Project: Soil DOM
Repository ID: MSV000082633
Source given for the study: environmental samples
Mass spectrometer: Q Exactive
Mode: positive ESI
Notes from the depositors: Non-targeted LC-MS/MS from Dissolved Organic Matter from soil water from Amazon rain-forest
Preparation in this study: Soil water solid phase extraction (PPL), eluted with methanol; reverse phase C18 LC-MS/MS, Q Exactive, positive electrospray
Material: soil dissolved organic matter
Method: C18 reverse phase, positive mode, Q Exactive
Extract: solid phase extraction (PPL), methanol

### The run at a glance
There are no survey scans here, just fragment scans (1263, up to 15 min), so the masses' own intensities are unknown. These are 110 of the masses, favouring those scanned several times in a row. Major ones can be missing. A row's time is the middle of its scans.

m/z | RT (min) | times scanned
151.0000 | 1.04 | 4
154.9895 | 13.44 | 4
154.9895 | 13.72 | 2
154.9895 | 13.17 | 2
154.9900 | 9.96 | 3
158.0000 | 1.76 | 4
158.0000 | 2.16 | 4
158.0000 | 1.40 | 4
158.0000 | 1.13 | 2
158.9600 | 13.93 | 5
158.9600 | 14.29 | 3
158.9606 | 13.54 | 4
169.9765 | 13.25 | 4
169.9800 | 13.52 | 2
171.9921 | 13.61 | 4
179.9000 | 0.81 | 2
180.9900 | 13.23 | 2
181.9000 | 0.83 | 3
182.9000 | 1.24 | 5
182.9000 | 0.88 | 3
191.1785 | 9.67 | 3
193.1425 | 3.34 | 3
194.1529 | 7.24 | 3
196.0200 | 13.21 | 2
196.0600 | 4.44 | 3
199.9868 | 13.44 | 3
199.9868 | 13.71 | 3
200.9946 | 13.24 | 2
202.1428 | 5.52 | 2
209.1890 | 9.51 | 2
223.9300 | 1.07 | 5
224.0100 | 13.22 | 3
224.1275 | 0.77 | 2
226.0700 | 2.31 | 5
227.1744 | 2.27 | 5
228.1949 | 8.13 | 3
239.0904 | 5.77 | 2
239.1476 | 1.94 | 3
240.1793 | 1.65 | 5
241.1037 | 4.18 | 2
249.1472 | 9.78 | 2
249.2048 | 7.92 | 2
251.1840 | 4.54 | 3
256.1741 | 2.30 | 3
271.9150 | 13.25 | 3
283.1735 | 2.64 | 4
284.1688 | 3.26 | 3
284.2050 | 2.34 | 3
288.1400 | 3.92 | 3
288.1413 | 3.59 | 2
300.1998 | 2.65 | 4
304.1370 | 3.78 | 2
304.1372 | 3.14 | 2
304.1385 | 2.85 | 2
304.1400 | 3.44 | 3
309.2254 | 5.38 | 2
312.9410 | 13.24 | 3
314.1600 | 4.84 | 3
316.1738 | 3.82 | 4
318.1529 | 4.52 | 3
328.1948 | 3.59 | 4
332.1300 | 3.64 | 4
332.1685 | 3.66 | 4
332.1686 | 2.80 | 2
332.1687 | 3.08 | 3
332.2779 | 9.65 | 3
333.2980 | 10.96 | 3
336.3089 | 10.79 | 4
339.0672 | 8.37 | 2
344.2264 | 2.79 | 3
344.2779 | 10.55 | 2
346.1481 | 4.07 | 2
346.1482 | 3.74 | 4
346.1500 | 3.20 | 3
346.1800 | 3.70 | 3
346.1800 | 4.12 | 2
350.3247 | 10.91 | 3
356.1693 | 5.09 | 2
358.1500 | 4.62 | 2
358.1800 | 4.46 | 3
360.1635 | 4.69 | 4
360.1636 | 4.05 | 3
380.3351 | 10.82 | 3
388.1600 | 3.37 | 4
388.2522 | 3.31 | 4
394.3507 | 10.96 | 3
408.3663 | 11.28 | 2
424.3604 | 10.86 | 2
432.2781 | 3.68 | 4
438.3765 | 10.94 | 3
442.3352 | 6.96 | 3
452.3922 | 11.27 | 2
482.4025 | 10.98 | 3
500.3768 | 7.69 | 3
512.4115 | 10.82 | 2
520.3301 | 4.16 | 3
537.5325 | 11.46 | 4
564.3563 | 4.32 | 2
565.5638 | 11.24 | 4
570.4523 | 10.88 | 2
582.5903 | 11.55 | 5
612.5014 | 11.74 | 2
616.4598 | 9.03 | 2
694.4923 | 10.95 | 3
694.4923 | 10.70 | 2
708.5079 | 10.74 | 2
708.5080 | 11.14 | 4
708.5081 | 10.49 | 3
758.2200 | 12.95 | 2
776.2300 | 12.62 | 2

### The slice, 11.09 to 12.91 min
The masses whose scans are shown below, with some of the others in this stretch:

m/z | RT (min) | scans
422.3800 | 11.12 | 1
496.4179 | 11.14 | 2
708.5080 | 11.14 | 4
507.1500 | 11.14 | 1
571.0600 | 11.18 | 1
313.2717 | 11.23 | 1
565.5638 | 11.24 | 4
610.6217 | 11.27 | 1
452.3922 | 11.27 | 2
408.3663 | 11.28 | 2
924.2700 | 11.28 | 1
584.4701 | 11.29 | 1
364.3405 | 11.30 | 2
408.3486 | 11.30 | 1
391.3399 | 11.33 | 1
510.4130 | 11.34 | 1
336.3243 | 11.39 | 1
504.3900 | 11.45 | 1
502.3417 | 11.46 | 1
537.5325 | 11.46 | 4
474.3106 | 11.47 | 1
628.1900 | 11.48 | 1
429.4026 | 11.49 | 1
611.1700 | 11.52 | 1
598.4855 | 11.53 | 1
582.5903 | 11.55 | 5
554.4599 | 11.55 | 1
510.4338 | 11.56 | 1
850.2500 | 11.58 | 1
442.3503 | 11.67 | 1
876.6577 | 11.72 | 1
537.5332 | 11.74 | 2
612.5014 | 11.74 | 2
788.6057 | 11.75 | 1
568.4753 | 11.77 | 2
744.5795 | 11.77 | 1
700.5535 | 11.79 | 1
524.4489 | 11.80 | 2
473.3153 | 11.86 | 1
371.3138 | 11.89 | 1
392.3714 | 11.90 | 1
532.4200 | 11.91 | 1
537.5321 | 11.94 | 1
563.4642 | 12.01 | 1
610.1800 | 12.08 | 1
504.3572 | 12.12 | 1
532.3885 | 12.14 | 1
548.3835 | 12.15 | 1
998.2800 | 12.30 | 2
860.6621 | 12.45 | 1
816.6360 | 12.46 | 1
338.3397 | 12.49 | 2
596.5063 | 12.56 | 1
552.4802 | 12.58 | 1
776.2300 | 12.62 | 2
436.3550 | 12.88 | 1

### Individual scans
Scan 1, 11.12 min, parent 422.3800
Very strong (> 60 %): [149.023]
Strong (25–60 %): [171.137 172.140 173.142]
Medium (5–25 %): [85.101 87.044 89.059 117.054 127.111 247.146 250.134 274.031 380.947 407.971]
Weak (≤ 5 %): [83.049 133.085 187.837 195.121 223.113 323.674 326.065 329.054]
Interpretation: Low-mass fragments fit 171.137 C10H19O2+, 127.111 C8H15O+, 117.054 C5H9O3+, 89.059 C4H9O2+, 87.044 C4H7O2+, 85.101 C6H13+. Formula: undetermined. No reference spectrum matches.

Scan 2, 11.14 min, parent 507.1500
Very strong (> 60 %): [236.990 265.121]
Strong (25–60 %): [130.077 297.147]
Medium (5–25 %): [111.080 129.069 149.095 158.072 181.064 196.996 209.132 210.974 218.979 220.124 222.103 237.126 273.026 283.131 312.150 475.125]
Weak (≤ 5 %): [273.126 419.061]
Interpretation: Reads as calcium adduct ion (CaC15H35N2O12S+).

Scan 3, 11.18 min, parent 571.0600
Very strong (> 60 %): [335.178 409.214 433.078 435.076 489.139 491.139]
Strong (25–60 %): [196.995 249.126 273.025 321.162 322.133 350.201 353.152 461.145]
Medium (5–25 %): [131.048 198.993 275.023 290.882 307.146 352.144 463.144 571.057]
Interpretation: Formula: undetermined. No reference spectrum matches.

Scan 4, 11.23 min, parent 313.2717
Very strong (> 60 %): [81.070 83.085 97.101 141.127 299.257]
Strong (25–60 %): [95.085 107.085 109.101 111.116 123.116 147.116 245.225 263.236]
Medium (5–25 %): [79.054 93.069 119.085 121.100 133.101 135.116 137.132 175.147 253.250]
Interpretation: C19H37O3+; most likely C19H36O3 as [M+H]+. No structure assigned. Likely class: Fatty Acyls.
Possible structures for C19H36O3 [M+H]+ (probability):
- Methyl 10-oxooctadecanoate, CCCCCCCCC(=O)CCCCCCCCC(=O)OC: 0.17
- CCCCCCCCC1OC1CCCCCCCC(=O)OC: 0.03
- other: 0.80
Peak assignments:
- 299.257 C18H35O3+ (CH2 lost)
- 263.236 C18H31O+
- 253.250 C17H33O+ (C2H4O2 lost)
- 245.225 C18H29+
- 147.116 C11H15+
- 141.127 C9H17O+ (C10H20O2 lost)
- 137.132 C10H17+ (C9H20O3 lost)
- 135.116 C10H15+
- 133.101 C10H13+
- 123.116 C9H15+ (C10H22O3 lost)
- 121.100 C9H13+
- 119.085 C9H11+
- 111.116 C8H15+
- 109.101 C8H13+
- 107.085 C8H11+
- 97.101 C7H13+
- 95.085 C7H11+
- 93.069 C7H9+
- 83.085 C6H11+
- 81.070 C6H9+
- 79.054 C6H7+

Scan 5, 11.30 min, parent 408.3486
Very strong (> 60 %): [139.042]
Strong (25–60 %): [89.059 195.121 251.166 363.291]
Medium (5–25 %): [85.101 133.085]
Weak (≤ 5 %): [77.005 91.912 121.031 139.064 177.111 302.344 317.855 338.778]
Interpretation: Precursor loses C2H7N to 363.291. Low-mass fragments fit 133.085 C6H13O3+, 89.059 C4H9O2+, 85.101 C6H13+. Commonly read as 133.085 (polyethylene glycol unit), 89.059 (polyethylene glycol unit), though other structures fit. Formula: undetermined. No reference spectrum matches.

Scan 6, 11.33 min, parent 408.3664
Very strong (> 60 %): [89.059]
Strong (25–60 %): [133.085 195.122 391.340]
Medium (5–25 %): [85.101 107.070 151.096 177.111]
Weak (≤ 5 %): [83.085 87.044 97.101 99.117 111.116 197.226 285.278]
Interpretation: [M+NH4]+ of C22H46O5; a weak lead is 2-[2-[2-(2-tetradecoxyethoxy)ethoxy]ethoxy]ethanol, CCCCCCCCCCCCCCOCCOCCOCCOCCO or something close to it.
Peak assignments:
- 391.340 C22H47O5+ (NH3 lost)
- 195.122 C8H19O5+
- 151.096 C6H15O4+
- 107.070 C4H11O3+
- 85.101 C6H13+

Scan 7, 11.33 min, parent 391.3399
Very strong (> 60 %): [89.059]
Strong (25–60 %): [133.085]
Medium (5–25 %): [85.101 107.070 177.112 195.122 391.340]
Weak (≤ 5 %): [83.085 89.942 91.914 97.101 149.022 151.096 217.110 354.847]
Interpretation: Elutes with scan 6, and together they fit one molecule, C22H46O5, as [M+NH4]+ there and [M+H]+ here. That would make the ion C22H47O5+.
Peak assignments:
- 391.340 precursor
- 195.122 C8H19O5+ (C14H28 lost)
- 107.070 C4H11O3+
- 85.101 C6H13+

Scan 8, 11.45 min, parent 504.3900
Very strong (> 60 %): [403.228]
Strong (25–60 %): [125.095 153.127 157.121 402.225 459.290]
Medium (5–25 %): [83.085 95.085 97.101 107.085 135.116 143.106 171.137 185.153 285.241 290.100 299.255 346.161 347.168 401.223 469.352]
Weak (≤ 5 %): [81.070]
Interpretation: Low-mass fragments fit 171.137 C10H19O2+, 157.121 C9H17O2+, 153.127 C10H17O+, 143.106 C8H15O2+, 135.116 C10H15+, 125.095 C8H13O+, 107.085 C8H11+, 97.101 C7H13+, 95.085 C7H11+, 83.085 C6H11+. Formula: undetermined. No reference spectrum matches.

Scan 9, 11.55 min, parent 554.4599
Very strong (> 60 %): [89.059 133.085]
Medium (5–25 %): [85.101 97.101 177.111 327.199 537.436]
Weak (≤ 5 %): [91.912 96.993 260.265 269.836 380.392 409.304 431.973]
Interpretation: C29H64NO8+; most likely C29H60O8 as [M+NH4]+. No structure assigned.
Possible structures for C29H60O8 [M+NH4]+ (probability):
- CCCCCCCCCCCCCCCOCCOCCOCCOCCOCCOCCOCCO: 0.48
- other: 0.52
Peak assignments:
- 97.101 C7H13+
- 85.101 C6H13+

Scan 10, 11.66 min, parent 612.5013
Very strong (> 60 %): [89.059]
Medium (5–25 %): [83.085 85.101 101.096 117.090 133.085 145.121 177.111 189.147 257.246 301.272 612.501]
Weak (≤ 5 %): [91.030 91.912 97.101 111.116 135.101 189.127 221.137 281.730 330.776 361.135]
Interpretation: C32H70NO9+; most likely C32H66O9 as [M+NH4]+. No structure assigned. Likely class: Organooxygen compounds.
Possible structures for C32H66O9 [M+NH4]+ (probability):
- CCCCCCCCCCCCCCCCOCCOCCOCCOCCOCCOCCOCCOCCO: 0.53
- other: 0.47
Peak assignments:
- 612.501 precursor
- 301.272 C18H37O3+
- 257.246 C16H33O2+
- 189.147 C10H21O3+
- 145.121 C8H17O2+
- 117.090 C6H13O2+
- 101.096 C6H13O+
- 85.101 C6H13+
- 83.085 C6H11+

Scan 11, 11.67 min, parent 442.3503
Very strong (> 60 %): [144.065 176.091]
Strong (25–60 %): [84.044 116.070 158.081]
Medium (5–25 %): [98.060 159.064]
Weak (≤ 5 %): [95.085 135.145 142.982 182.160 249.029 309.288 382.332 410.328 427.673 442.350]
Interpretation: Ion formula C25H48NO5+; adduct and structure open. Likely class: Carboxylic acids and derivatives.
Peak assignments:
- 442.350 precursor
- 176.091 C7H14NO4+
- 159.064 C7H11O4+
- 158.081 C7H12NO3+
- 144.065 C6H10NO3+
- 116.070 C5H10NO2+
- 98.060 C5H8NO+
- 84.044 C4H6NO+

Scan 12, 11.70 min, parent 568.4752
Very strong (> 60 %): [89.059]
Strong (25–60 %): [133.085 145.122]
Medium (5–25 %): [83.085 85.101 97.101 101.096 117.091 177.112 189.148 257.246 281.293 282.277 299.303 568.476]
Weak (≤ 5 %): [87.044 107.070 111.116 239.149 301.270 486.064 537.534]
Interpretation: Ion formula C30H66NO8+; adduct and structure open.
Peak assignments:
- 568.476 precursor
- 282.277 C18H36NO+
- 257.246 C16H33O2+
- 189.148 C10H21O3+
- 145.122 C8H17O2+
- 117.091 C6H13O2+
- 101.096 C6H13O+
- 97.101 C7H13+
- 85.101 C6H13+
- 83.085 C6H11+

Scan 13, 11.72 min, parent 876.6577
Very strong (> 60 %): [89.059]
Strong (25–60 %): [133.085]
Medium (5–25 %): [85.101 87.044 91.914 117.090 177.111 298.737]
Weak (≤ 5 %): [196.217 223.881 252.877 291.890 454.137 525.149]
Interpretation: [M+NH4]+ of C44H90O15; a weak lead is CCCCCCCCCCCCCCCCOCCOCCOCCOCCOCCOCCOCCOCCOCCOCCOCCOCCOCCOCCO or something close to it.
Possible structures for C44H90O15 [M+NH4]+ (probability):
- CCCCCCCCCCCCCCCCOCCOCCOCCOCCOCCOCCOCCOCCOCCOCCOCCOCCOCCOCCO: 0.43
- other: 0.57
Peak assignments:
- 177.111 C8H17O4+
- 133.085 C6H13O3+
- 117.090 C6H13O2+
- 89.059 C4H9O2+
- 87.044 C4H7O2+
- 85.101 C6H13+

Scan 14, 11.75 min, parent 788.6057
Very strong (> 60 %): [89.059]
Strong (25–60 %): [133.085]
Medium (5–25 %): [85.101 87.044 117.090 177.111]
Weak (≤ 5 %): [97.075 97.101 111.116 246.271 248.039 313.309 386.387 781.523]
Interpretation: [M+NH4]+ of C40H82O13; a weak lead is CCCCCCCCCCCCCCCCOCCOCCOCCOCCOCCOCCOCCOCCOCCOCCOCCOCCO or something close to it.
Possible structures for C40H82O13 [M+NH4]+ (probability):
- CCCCCCCCCCCCCCCCOCCOCCOCCOCCOCCOCCOCCOCCOCCOCCOCCOCCO: 0.38
- CCCCCCCCC(CCCCCC)COCCOCCOCCOCCOCCOCCOCCOCCOCCOCCOCCOCCO: 0.05
- CCCCCCCCCCCCC(CC)COCCOCCOCCOCCOCCOCCOCCOCCOCCOCCOCCOCCO: 0.04
- other: 0.53
Peak assignments:
- 177.111 C8H17O4+
- 133.085 C6H13O3+
- 117.090 C6H13O2+
- 89.059 C4H9O2+
- 87.044 C4H7O2+
- 85.101 C6H13+

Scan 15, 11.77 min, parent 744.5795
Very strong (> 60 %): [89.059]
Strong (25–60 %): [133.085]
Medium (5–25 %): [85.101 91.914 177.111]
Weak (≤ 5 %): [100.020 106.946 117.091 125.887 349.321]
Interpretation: [M+NH4]+ of C38H78O12; a weak lead is CCCCCCCCCCCCCCCCOCCOCCOCCOCCOCCOCCOCCOCCOCCOCCOCCO or something close to it.
Peak assignments:
- 177.111 C8H17O4+
- 133.085 C6H13O3+
- 117.091 C6H13O2+
- 89.059 C4H9O2+
- 85.101 C6H13+

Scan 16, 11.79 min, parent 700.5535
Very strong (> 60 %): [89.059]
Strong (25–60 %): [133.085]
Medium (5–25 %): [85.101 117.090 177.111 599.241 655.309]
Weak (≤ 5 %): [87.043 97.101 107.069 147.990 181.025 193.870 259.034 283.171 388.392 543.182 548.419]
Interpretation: C36H78NO11+; most likely C36H74O11 as [M+NH4]+. No structure assigned.
Possible structures for C36H74O11 [M+NH4]+ (probability):
- CCCCCCCCCCCCCCCCOCCOCCOCCOCCOCCOCCOCCOCCOCCOCCO: 0.50
- other: 0.50
Peak assignments:
- 177.111 C8H17O4+
- 133.085 C6H13O3+
- 117.090 C6H13O2+
- 89.059 C4H9O2+
- 87.043 C4H7O2+
- 85.101 C6H13+

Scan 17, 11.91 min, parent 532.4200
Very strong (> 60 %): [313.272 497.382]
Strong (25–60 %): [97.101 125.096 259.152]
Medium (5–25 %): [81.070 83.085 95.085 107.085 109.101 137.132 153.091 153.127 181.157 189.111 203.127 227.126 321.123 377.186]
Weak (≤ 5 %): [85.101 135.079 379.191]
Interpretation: Ion formula probably C29H58NO7+.
Peak assignments:
- 497.382 C29H53O6+ (H2O + NH3 lost)
- 313.272 C19H37O3+
- 259.152 C13H23O5+
- 227.126 C12H19O4+
- 203.127 C10H19O4+
- 189.111 C9H17O4+
- 181.157 C12H21O+
- 153.127 C10H17O+
- 153.091 C9H13O2+
- 137.132 C10H17+
- 135.079 C9H11O+
- 125.096 C8H13O+
- 109.101 C8H13+
- 107.085 C8H11+
- 97.101 C7H13+
- 95.085 C7H11+
- 85.101 C6H13+
- 83.085 C6H11+
- 81.070 C6H9+

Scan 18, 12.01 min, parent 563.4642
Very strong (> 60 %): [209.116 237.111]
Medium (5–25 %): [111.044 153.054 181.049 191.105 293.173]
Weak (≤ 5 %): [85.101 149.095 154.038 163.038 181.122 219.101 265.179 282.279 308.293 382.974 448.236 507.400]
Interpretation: Ion formula C35H63O5+; adduct and structure open.
Peak assignments:
- 293.173 C17H25O4+
- 237.111 C13H17O4+
- 219.101 C13H15O3+
- 209.116 C12H17O3+
- 191.105 C12H15O2+
- 181.049 C9H9O4+
- 153.054 C8H9O3+
- 111.044 C6H7O2+

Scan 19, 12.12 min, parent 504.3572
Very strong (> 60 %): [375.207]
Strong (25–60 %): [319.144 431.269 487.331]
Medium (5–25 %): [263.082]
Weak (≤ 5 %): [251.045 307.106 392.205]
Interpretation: Ion formula C30H51NO3P+; adduct and structure open. This ion alone may not settle the call.
Peak assignments:
- 487.331 C30H48O3P+ (NH3 lost)
- 431.269 C26H40O3P+ (C4H11N lost)
- 375.207 C22H32O3P+ (C8H19N lost)
- 319.144 C18H24O3P+ (C12H27N lost)
- 263.082 C14H16O3P+

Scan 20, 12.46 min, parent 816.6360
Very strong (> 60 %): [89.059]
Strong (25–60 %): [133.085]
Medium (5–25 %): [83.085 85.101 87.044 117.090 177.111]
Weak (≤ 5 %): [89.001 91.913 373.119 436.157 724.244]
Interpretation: C42H90NO13+; most likely C42H86O13 as [M+NH4]+. No structure assigned.
Peak assignments:
- 177.111 C8H17O4+
- 133.085 C6H13O3+
- 117.090 C6H13O2+
- 89.059 C4H9O2+
- 87.044 C4H7O2+
- 85.101 C6H13+
- 83.085 C6H11+

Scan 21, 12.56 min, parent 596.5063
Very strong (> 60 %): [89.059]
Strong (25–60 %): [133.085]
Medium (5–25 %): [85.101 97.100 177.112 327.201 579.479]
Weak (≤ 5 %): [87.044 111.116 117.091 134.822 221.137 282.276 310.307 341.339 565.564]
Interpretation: C32H70NO8+; most likely C32H66O8 as [M+NH4]+. No structure assigned. Likely class: Organooxygen compounds.
Possible structures for C32H66O8 [M+NH4]+ (probability):
- CCCCCCCCCCCCCCCCCCOCCOCCOCCOCCOCCOCCOCCO: 0.51
- other: 0.49
Peak assignments:
- 579.479 C32H67O8+ (NH3 lost)
- 327.201 C14H31O8+
- 97.100 C7H13+
- 85.101 C6H13+

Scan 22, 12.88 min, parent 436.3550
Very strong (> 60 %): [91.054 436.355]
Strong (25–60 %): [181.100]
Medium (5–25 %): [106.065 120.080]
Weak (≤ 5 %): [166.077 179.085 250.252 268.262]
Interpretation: Ion formula C30H46NO+; adduct and structure open.
Peak assignments:
- 436.355 precursor
- 181.100 C14H13+
- 120.080 C8H10N+
- 106.065 C7H8N+
- 91.054 C7H7+

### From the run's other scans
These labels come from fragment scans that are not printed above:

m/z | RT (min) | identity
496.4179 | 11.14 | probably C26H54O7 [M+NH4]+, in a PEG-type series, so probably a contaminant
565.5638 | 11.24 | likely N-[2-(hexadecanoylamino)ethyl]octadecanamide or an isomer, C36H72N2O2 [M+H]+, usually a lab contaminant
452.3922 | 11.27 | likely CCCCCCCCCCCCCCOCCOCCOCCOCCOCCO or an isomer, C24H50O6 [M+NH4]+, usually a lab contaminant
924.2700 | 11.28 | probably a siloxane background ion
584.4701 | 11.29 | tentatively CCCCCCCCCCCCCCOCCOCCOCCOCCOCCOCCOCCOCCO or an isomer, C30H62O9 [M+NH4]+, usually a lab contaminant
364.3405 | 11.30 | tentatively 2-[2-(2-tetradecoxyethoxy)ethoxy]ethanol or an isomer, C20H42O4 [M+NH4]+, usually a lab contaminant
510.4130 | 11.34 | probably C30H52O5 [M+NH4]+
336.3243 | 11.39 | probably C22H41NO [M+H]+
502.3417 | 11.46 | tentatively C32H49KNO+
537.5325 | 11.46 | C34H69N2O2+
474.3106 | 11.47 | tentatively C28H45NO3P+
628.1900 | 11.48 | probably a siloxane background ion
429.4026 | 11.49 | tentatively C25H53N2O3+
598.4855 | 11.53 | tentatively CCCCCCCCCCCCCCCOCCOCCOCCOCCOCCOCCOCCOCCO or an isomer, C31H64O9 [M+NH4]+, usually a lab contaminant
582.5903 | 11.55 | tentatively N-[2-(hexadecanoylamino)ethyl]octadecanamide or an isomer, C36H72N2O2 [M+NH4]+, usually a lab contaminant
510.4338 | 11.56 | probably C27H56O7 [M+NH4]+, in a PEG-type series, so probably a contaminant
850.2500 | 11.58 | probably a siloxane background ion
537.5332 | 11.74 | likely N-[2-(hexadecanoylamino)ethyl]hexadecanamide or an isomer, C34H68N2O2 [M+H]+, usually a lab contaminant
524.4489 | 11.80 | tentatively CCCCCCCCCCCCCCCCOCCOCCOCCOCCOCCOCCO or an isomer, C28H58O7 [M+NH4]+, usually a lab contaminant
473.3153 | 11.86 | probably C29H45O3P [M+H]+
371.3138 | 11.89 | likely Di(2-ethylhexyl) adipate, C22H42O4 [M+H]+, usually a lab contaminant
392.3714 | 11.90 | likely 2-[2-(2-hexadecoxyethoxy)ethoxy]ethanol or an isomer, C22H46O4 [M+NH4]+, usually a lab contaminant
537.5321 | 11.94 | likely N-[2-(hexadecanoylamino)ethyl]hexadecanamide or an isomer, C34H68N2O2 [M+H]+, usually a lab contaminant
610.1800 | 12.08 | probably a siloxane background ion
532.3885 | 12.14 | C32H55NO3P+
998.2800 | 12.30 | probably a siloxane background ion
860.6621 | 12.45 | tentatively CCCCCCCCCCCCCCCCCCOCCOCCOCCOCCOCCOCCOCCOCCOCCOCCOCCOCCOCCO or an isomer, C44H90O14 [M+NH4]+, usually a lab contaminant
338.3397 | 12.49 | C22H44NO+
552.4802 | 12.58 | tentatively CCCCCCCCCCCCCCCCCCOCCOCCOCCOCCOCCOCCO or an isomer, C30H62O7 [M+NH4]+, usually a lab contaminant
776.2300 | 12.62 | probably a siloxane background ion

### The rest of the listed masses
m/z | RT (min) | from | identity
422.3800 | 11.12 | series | probably a PEG-type polymer or detergent, in a series with steps of C2H4O
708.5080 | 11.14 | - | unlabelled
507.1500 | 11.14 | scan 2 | probably a calcium adduct ion
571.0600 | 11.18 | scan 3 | unlabelled
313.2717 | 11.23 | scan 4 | probably C19H36O3 [M+H]+
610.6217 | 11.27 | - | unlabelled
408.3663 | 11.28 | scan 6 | tentatively 2-[2-[2-(2-tetradecoxyethoxy)ethoxy]ethoxy]ethanol or an isomer, C22H46O5 [M+NH4]+, usually a lab contaminant
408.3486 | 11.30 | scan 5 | unlabelled
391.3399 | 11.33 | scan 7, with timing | probably [M+H]+ of the molecule that gives 408.3663 (C22H46O5), usually a lab contaminant
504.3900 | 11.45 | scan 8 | unlabelled
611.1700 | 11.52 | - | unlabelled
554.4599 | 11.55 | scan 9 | probably C29H60O8 [M+NH4]+, in a PEG-type series, so probably a contaminant
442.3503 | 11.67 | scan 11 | C25H48NO5+
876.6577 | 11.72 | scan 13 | tentatively CCCCCCCCCCCCCCCCOCCOCCOCCOCCOCCOCCOCCOCCOCCOCCOCCOCCOCCOCCO or an isomer, C44H90O15 [M+NH4]+, usually a lab contaminant
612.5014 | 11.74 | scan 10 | probably C32H66O9 [M+NH4]+, in a PEG-type series, so probably a contaminant
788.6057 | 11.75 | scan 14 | tentatively CCCCCCCCCCCCCCCCOCCOCCOCCOCCOCCOCCOCCOCCOCCOCCOCCOCCO or an isomer, C40H82O13 [M+NH4]+, usually a lab contaminant
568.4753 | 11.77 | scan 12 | C30H66NO8+, in a PEG-type series, so probably a contaminant
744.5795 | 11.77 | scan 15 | tentatively CCCCCCCCCCCCCCCCOCCOCCOCCOCCOCCOCCOCCOCCOCCOCCOCCO or an isomer, C38H78O12 [M+NH4]+, usually a lab contaminant
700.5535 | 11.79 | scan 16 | probably C36H74O11 [M+NH4]+
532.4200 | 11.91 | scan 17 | tentatively C29H58NO7+
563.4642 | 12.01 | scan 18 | C35H63O5+
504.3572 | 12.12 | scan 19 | probably C30H51NO3P+
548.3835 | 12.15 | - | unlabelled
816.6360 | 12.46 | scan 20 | probably C42H86O13 [M+NH4]+, in a PEG-type series, so probably a contaminant
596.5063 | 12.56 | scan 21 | probably C32H66O8 [M+NH4]+, in a PEG-type series, so probably a contaminant
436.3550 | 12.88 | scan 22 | C30H46NO+

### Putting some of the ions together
- At 11.28 min, 2 masses probably come from one molecule, tentatively 2-[2-[2-(2-tetradecoxyethoxy)ethoxy]ethoxy]ethanol or an isomer (C22H46O5), usually a lab contaminant: 408.3663 [M+NH4]+ and 391.3399 [M+H]+.